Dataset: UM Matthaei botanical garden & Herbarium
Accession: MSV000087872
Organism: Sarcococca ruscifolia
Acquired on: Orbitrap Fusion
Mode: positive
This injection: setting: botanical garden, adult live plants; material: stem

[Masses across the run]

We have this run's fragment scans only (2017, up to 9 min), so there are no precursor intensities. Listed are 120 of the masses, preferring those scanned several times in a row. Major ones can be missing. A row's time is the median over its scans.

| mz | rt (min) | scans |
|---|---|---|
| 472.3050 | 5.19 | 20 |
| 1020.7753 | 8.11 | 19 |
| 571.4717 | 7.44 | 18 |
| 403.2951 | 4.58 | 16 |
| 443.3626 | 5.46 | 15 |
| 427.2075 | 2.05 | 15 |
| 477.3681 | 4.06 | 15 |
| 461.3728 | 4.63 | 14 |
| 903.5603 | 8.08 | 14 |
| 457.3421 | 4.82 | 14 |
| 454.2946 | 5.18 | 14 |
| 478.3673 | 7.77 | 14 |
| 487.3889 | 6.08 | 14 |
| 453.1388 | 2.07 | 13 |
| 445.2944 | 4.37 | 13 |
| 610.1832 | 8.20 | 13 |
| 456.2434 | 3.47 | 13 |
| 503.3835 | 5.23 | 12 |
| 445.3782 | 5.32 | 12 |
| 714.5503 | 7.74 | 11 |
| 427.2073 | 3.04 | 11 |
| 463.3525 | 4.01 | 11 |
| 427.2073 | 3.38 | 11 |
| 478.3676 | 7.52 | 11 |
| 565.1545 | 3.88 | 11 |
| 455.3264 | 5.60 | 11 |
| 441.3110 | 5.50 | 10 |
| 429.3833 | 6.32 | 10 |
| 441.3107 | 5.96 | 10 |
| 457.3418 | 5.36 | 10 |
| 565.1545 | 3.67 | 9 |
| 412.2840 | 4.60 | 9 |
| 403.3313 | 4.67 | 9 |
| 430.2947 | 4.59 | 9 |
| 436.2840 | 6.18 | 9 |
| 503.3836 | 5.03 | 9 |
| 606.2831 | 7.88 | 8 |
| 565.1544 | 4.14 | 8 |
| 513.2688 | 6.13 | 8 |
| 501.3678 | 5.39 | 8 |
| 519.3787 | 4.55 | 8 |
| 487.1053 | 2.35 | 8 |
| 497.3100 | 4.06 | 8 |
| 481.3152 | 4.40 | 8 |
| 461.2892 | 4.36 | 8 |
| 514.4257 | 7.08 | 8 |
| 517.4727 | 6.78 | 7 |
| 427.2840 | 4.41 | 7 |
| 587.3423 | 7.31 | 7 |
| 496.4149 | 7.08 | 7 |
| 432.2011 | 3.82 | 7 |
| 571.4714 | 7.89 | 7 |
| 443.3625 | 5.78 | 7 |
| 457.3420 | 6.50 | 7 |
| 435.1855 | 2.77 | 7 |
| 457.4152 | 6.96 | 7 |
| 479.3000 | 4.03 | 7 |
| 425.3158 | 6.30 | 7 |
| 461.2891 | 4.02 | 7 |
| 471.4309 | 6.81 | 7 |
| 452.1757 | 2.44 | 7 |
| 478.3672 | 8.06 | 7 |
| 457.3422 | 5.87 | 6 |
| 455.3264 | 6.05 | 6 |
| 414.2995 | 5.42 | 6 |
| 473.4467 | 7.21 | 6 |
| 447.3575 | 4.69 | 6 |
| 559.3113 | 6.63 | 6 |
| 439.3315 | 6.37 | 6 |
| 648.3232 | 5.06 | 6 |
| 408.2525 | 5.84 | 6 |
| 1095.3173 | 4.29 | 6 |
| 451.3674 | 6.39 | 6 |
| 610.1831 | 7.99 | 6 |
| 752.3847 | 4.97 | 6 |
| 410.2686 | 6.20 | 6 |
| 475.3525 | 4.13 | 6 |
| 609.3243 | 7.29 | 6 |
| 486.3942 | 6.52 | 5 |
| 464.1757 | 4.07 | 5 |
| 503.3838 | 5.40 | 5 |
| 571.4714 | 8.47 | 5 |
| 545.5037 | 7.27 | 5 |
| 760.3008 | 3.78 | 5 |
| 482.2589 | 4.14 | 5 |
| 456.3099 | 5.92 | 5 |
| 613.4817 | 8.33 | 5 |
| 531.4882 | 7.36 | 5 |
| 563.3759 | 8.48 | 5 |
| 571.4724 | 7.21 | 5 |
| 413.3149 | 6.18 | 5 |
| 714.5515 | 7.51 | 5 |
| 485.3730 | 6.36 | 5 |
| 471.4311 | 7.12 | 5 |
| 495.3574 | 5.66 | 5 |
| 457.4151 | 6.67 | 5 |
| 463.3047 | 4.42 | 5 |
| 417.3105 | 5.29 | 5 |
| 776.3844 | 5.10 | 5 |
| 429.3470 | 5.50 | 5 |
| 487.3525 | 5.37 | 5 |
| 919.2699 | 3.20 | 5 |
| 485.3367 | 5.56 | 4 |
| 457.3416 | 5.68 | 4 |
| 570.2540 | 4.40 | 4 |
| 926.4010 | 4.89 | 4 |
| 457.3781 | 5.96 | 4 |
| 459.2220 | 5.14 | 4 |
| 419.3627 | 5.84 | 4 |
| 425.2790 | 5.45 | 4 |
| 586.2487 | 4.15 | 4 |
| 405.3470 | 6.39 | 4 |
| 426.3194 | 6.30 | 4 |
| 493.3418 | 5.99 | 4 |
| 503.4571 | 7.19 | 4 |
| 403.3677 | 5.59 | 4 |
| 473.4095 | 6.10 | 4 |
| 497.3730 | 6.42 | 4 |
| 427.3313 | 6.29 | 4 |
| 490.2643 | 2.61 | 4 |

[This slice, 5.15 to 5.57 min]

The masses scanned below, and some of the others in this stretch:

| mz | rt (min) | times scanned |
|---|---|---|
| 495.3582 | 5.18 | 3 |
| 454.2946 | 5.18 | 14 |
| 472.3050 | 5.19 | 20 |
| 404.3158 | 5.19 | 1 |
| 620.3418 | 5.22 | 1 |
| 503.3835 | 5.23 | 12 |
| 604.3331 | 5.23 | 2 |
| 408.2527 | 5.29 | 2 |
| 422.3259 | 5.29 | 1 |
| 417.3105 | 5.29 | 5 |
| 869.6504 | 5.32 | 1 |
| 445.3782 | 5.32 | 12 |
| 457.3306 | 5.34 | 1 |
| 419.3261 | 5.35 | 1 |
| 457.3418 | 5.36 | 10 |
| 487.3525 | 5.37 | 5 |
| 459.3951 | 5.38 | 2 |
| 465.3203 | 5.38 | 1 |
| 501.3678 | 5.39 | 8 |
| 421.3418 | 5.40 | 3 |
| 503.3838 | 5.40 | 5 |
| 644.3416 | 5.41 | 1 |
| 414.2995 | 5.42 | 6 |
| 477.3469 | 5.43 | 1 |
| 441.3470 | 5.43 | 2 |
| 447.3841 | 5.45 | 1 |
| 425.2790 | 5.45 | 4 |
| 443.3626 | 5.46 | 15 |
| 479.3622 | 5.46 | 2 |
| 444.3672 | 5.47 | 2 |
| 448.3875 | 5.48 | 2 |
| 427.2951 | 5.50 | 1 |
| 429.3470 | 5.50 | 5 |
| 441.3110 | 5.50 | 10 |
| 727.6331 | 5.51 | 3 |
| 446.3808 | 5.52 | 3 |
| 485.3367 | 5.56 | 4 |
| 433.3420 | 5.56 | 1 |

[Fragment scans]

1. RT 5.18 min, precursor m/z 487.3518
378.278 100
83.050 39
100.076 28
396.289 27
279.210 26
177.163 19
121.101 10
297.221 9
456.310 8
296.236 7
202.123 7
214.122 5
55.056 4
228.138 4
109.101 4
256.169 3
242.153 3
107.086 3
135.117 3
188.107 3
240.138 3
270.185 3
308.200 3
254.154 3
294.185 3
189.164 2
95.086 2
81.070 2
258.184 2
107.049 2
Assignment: Ion C29H47N2O4+, likely [M+H]+ of C29H46N2O4; structure open. Likely class: Steroids and steroid derivatives.
Peak formulas, by exact mass:
- 456.310 = C28H42NO4+ (CH5N lost)
- 396.289 = C26H38NO2+ (C3H9NO2 lost)
- 378.278 = C26H36NO+
- 297.221 = C21H29O+ (C8H18N2O3 lost)
- 296.236 = C21H30N+ (C8H17NO4 lost)
- 279.210 = C21H27+
- 228.138 = C15H18NO+
- 214.122 = C14H16NO+
- 202.123 = C13H16NO+
- 177.163 = C13H21+
- 121.101 = C9H13+
- 100.076 = C5H10NO+
- 83.050 = C5H7O+

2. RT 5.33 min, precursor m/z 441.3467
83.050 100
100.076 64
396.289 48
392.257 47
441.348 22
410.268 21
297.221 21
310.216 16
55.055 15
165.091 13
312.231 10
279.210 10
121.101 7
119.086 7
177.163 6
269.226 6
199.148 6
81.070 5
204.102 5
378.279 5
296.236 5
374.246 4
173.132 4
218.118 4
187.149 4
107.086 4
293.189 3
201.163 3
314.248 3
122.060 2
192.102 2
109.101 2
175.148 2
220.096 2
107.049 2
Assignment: Ion formula probably C28H45N2O2+.
Peak formulas, by exact mass:
- 441.348 = C28H45N2O2+ precursor
- 396.289 = C26H38NO2+ (C2H7N lost)
- 378.279 = C26H36NO+
- 312.231 = C21H30NO+ (C7H15NO lost)
- 310.216 = C21H28NO+ (C7H17NO lost)
- 297.221 = C21H29O+ (C7H16N2O lost)
- 296.236 = C21H30N+ (C7H15NO2 lost)
- 279.210 = C21H27+ (C7H18N2O2 lost)
- 269.226 = C20H29+ (C8H16N2O2 lost)
- 218.118 = C13H16NO2+
- 204.102 = C12H14NO2+
- 199.148 = C15H19+
- 177.163 = C13H21+
- 173.132 = C13H17+
- 165.091 = C10H13O2+
- 121.101 = C9H13+
- 119.086 = C9H11+
- 100.076 = C5H10NO+
- 83.050 = C5H7O+
- 81.070 = C6H9+
- 55.055 = C4H7+

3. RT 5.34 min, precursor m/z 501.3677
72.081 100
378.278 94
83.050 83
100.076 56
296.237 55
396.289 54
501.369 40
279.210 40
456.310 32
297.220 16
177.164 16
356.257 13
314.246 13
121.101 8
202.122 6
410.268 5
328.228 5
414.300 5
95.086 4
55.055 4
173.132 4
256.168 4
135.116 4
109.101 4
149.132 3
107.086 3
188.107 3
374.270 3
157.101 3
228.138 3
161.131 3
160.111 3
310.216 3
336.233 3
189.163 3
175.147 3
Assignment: Ion formula C30H49N2O4+; adduct and structure open.
Peak formulas, by exact mass:
- 501.369 = C30H49N2O4+ precursor
- 456.310 = C28H42NO4+ (C2H7N lost)
- 414.300 = C26H40NO3+ (C4H9NO lost)
- 396.289 = C26H38NO2+ (C4H11NO2 lost)
- 328.228 = C21H30NO2+ (C9H19NO2 lost)
- 296.237 = C21H30N+
- 279.210 = C21H27+
- 202.122 = C13H16NO+
- 177.164 = C13H21+
- 121.101 = C9H13+
- 100.076 = C5H10NO+
- 95.086 = C7H11+
- 83.050 = C5H7O+
- 72.081 = C4H10N+
- 55.055 = C4H7+

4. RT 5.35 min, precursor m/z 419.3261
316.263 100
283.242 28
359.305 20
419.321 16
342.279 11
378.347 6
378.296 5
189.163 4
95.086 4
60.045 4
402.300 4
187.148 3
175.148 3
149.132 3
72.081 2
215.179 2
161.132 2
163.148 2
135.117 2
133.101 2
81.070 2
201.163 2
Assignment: Ion C25H43N2O3+, likely [M+H]+ of C25H42N2O3; structure open.
Peak formulas, by exact mass:
- 359.305 = C23H39N2O+ (C2H4O2 lost)
- 342.279 = C23H36NO+ (C2H7NO2 lost)
- 316.263 = C21H34NO+ (C4H9NO2 lost)
- 283.242 = C21H31+ (C4H12N2O3 lost)
- 189.163 = C14H21+
- 95.086 = C7H11+
- 60.045 = C2H6NO+

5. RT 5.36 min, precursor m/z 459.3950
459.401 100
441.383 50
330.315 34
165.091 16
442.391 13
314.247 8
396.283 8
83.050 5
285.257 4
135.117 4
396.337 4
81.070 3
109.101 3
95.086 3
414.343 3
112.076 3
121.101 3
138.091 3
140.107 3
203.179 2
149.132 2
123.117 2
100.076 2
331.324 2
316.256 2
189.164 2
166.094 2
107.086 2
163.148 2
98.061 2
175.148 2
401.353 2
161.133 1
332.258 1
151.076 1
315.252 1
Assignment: Formula candidates: C29H51N2O2+ 0.77. The first would be C29H50N2O2 as [M+H]+. Assuming C29H51N2O2+: peaks explained: 441.383 C29H49N2O+, 330.315 C23H40N+, 314.247 C21H32NO+, 285.257 C21H33+, 203.179 C15H23+, 165.091 C10H13O2+, 149.132 C11H17+, 140.107 C8H14NO+, 138.091 C8H12NO+, 135.117 C10H15+, 121.101 C9H13+, 112.076 C6H10NO+, 109.101 C8H13+, 95.086 C7H11+, 83.050 C5H7O+, 81.070 C6H9+. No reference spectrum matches.

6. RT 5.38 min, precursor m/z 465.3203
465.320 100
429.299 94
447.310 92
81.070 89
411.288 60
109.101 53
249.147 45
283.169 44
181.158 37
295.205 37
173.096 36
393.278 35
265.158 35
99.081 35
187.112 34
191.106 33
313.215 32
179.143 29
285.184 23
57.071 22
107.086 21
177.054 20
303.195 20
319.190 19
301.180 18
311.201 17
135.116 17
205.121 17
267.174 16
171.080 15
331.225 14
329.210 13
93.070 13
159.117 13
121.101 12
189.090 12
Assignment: Ion formula C27H45O6+; adduct and structure open.
Peak formulas, by exact mass:
- 465.320 = C27H45O6+ precursor
- 447.310 = C27H43O5+ (H2O lost)
- 429.299 = C27H41O4+ (2 H2O lost)
- 411.288 = C27H39O3+ (3 H2O lost)
- 393.278 = C27H37O2+
- 319.190 = C19H27O4+ (C8H18O2 lost)
- 303.195 = C19H27O3+ (C8H18O3 lost)
- 191.106 = C12H15O2+
- 189.090 = C12H13O2+
- 187.112 = C13H15O+
- 181.158 = C12H21O+
- 179.143 = C12H19O+
- 177.054 = C10H9O3+
- 173.096 = C12H13O+
- 171.080 = C12H11O+
- 159.117 = C12H15+
- 135.116 = C10H15+
- 121.101 = C9H13+
- 109.101 = C8H13+
- 107.086 = C8H11+
- 99.081 = C6H11O+
- 93.070 = C7H9+
- 81.070 = C6H9+
- 57.071 = C4H9+
Chance of each structure for C27H44O6 [M+H]+:
- Ponasterone A, CC(C)CCC(O)C(C)(O)C1CCC2(O)C3=CC(=O)C4CC(O)C(O)CC4(C)C3CCC12C: 47%
- Ecdysone, CC(C(O)CCC(C)(C)O)C1CCC2(O)C3=CC(=O)C4CC(O)C(O)CC4(C)C3CCC12C: 22%
- CC(C)(O)CCC(O)C(C)(O)C1CCC2C3=CC(=O)C4CC(O)C(O)CC4(C)C3CCC21C: 9%
- not listed: 22%

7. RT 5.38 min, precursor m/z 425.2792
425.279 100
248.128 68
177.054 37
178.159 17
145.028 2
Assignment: Ion formula C26H37N2O3+; adduct and structure open.
Peak formulas, by exact mass:
- 425.279 = C26H37N2O3+ precursor
- 248.128 = C14H18NO3+ (C12H19N lost)
- 178.159 = C12H20N+
- 177.054 = C10H9O3+

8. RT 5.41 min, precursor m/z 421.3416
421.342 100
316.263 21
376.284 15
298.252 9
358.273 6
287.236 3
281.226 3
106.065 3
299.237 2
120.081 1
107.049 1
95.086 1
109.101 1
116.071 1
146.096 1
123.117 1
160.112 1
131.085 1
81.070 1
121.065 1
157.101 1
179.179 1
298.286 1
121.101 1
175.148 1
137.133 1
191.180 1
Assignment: Precursor loses C2H7N to 376.284. By mass alone: 120.081 C8H10N+, 107.049 C7H7O+, 106.065 C7H8N+. Formula candidates: C25H45N2O3+ 0.46. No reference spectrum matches.

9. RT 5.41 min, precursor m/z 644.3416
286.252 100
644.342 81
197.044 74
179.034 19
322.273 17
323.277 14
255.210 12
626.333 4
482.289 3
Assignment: Ion formula probably C35H50NO10+.
Peak formulas, by exact mass:
- 644.342 = C35H50NO10+ precursor
- 322.273 = C20H36NO2+
- 286.252 = C20H32N+
- 255.210 = C19H27+
- 197.044 = C9H9O5+
- 179.034 = C9H7O4+

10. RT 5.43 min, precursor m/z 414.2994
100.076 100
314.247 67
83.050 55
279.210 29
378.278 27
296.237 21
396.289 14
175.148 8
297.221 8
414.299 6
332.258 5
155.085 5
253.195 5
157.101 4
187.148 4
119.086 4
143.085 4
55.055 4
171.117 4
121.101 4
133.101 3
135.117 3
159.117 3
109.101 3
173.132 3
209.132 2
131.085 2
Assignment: Ion formula C26H40NO3+; adduct and structure open. May be an in-source fragment.
Peak formulas, by exact mass:
- 414.299 = C26H40NO3+ precursor
- 396.289 = C26H38NO2+ (H2O lost)
- 378.278 = C26H36NO+ (2 H2O lost)
- 332.258 = C21H34NO2+ (C5H6O lost)
- 314.247 = C21H32NO+ (C5H8O2 lost)
- 297.221 = C21H29O+ (C5H11NO2 lost)
- 296.237 = C21H30N+ (C5H10O3 lost)
- 279.210 = C21H27+ (C5H13NO3 lost)
- 253.195 = C19H25+ (C7H15NO3 lost)
- 187.148 = C14H19+
- 175.148 = C13H19+
- 157.101 = C12H13+
- 155.085 = C12H11+
- 119.086 = C9H11+
- 100.076 = C5H10NO+
- 83.050 = C5H7O+

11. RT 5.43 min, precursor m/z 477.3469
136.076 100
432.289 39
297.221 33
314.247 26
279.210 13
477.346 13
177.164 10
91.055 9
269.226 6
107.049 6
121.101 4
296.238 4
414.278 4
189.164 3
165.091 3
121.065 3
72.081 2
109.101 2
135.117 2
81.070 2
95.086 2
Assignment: Ion formula probably C31H45N2O2+.
Peak formulas, by exact mass:
- 477.346 = C31H45N2O2+ precursor
- 432.289 = C29H38NO2+ (C2H7N lost)
- 314.247 = C21H32NO+ (C10H13NO lost)
- 297.221 = C21H29O+ (C10H16N2O lost)
- 279.210 = C21H27+ (C10H18N2O2 lost)
- 269.226 = C20H29+
- 177.164 = C13H21+
- 136.076 = C8H10NO+
- 121.101 = C9H13+
- 107.049 = C7H7O+
- 91.055 = C7H7+

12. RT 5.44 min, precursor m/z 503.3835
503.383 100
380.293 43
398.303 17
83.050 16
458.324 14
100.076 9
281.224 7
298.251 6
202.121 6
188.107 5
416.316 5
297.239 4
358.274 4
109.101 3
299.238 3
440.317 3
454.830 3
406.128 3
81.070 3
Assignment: Ion formula C30H51N2O4+; adduct and structure open.
Peak formulas, by exact mass:
- 503.383 = C30H51N2O4+ precursor
- 440.317 = C28H42NO3+
- 416.316 = C26H42NO3+ (C4H9NO lost)
- 380.293 = C23H40O4+•
- 358.274 = C23H36NO2+ (C7H15NO2 lost)
- 299.238 = C21H31O+
- 188.107 = C12H14NO+
- 109.101 = C8H13+
- 100.076 = C5H10NO+
- 83.050 = C5H7O+
- 81.070 = C6H9+

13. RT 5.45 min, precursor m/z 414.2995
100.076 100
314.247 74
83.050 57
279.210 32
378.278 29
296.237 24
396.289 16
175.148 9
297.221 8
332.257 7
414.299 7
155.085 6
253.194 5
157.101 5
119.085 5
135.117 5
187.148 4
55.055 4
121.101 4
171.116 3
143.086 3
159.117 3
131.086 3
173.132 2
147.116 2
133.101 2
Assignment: Ion formula C26H40NO3+; adduct and structure open. May be an in-source fragment.
Peak formulas, by exact mass:
- 414.299 = C26H40NO3+ precursor
- 396.289 = C26H38NO2+ (H2O lost)
- 378.278 = C26H36NO+ (2 H2O lost)
- 314.247 = C21H32NO+ (C5H8O2 lost)
- 297.221 = C21H29O+ (C5H11NO2 lost)
- 296.237 = C21H30N+ (C5H10O3 lost)
- 279.210 = C21H27+ (C5H13NO3 lost)
- 253.194 = C19H25+ (C7H15NO3 lost)
- 175.148 = C13H19+
- 157.101 = C12H13+
- 155.085 = C12H11+
- 135.117 = C10H15+
- 119.085 = C9H11+
- 100.076 = C5H10NO+
- 83.050 = C5H7O+

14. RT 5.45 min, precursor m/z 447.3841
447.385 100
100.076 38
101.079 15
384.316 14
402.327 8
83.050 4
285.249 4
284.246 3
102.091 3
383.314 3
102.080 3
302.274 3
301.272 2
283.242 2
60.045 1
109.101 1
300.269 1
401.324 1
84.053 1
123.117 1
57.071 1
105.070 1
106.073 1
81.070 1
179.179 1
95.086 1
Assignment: Precursor loses C2H7N to 402.327. By mass alone: 102.091 C5H12NO+, 100.076 C5H10NO+. No formula scored well. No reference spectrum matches.

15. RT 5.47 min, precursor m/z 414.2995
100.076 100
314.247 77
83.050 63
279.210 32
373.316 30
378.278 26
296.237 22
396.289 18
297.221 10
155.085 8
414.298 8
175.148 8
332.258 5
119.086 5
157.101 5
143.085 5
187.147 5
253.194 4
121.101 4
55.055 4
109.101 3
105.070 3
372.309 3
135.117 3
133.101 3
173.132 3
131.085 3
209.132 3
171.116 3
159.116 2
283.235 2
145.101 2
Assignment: Ion formula C26H40NO3+; adduct and structure open. May be an in-source fragment.
Peak formulas, by exact mass:
- 414.298 = C26H40NO3+ precursor
- 396.289 = C26H38NO2+ (H2O lost)
- 378.278 = C26H36NO+ (2 H2O lost)
- 332.258 = C21H34NO2+ (C5H6O lost)
- 314.247 = C21H32NO+ (C5H8O2 lost)
- 297.221 = C21H29O+ (C5H11NO2 lost)
- 296.237 = C21H30N+ (C5H10O3 lost)
- 279.210 = C21H27+ (C5H13NO3 lost)
- 187.147 = C14H19+
- 175.148 = C13H19+
- 157.101 = C12H13+
- 155.085 = C12H11+
- 143.085 = C11H11+
- 121.101 = C9H13+
- 119.086 = C9H11+
- 100.076 = C5H10NO+
- 83.050 = C5H7O+
- 55.055 = C4H7+

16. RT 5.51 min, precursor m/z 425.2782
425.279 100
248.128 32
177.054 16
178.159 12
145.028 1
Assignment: Ion formula C26H37N2O3+; adduct and structure open.
Peak formulas, by exact mass:
- 425.279 = C26H37N2O3+ precursor
- 248.128 = C14H18NO3+ (C12H19N lost)
- 178.159 = C12H20N+
- 177.054 = C10H9O3+

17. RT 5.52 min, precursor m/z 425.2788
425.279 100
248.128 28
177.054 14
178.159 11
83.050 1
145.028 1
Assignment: Ion formula C26H37N2O3+; adduct and structure open.
Peak formulas, by exact mass:
- 425.279 = C26H37N2O3+ precursor
- 248.128 = C14H18NO3+ (C12H19N lost)
- 178.159 = C12H20N+
- 177.054 = C10H9O3+

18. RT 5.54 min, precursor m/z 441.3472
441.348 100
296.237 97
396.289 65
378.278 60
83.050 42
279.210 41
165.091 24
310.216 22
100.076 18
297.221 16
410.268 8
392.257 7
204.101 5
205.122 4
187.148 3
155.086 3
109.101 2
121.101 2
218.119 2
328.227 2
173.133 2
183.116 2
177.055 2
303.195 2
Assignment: Ion formula C28H45N2O2+; adduct and structure open.
Peak formulas, by exact mass:
- 441.348 = C28H45N2O2+ precursor
- 396.289 = C26H38NO2+ (C2H7N lost)
- 378.278 = C26H36NO+
- 310.216 = C21H28NO+ (C7H17NO lost)
- 297.221 = C21H29O+ (C7H16N2O lost)
- 296.237 = C21H30N+ (C7H15NO2 lost)
- 279.210 = C21H27+ (C7H18N2O2 lost)
- 205.122 = C13H17O2+
- 204.101 = C12H14NO2+
- 165.091 = C10H13O2+
- 100.076 = C5H10NO+
- 83.050 = C5H7O+
Chance of each structure for C28H44N2O2 [M+H]+:
- CC=C(C)C(=O)NC1C=C2CCC3C(CCC4(C)C(C(C)N(C)C)=CCC34)C2(C)CC1O: 20%
- not listed: 80%

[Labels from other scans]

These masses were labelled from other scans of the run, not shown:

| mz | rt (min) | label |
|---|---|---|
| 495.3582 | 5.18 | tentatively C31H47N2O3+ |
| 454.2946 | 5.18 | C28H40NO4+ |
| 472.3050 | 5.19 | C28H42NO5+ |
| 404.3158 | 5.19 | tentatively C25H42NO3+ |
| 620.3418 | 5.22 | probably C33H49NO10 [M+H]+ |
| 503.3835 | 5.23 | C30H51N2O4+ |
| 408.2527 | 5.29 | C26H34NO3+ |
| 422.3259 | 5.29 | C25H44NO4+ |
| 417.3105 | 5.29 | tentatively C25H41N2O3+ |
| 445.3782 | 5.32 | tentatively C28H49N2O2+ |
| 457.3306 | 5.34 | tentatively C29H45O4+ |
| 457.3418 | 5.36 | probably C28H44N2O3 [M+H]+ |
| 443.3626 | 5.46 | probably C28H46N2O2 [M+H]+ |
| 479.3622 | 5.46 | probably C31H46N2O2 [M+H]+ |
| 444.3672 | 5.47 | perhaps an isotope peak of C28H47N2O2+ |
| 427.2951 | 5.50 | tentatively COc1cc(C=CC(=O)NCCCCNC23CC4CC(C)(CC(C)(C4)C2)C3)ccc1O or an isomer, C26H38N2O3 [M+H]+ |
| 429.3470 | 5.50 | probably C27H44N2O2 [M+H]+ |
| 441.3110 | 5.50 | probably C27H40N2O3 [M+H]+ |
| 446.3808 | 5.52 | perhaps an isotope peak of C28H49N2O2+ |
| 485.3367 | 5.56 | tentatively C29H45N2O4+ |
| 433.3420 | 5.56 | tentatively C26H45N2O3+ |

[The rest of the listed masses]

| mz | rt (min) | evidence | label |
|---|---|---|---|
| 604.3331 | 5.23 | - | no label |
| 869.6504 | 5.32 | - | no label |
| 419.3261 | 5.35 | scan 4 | probably C25H42N2O3 [M+H]+ |
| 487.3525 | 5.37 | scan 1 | probably C29H46N2O4 [M+H]+ |
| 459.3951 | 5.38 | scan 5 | no label |
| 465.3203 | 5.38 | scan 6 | C27H45O6+ |
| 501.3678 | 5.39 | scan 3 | C30H49N2O4+ |
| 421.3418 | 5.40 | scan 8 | no label |
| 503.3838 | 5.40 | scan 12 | C30H51N2O4+ |
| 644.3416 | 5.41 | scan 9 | tentatively C35H50NO10+ |
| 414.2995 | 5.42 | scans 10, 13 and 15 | C26H40NO3+ |
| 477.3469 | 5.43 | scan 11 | tentatively C31H45N2O2+ |
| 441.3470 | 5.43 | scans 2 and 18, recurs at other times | tentatively C28H45N2O2+ (perhaps background, or a peak's tail) |
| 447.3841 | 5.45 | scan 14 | no label |
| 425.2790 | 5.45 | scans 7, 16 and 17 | C26H37N2O3+ |
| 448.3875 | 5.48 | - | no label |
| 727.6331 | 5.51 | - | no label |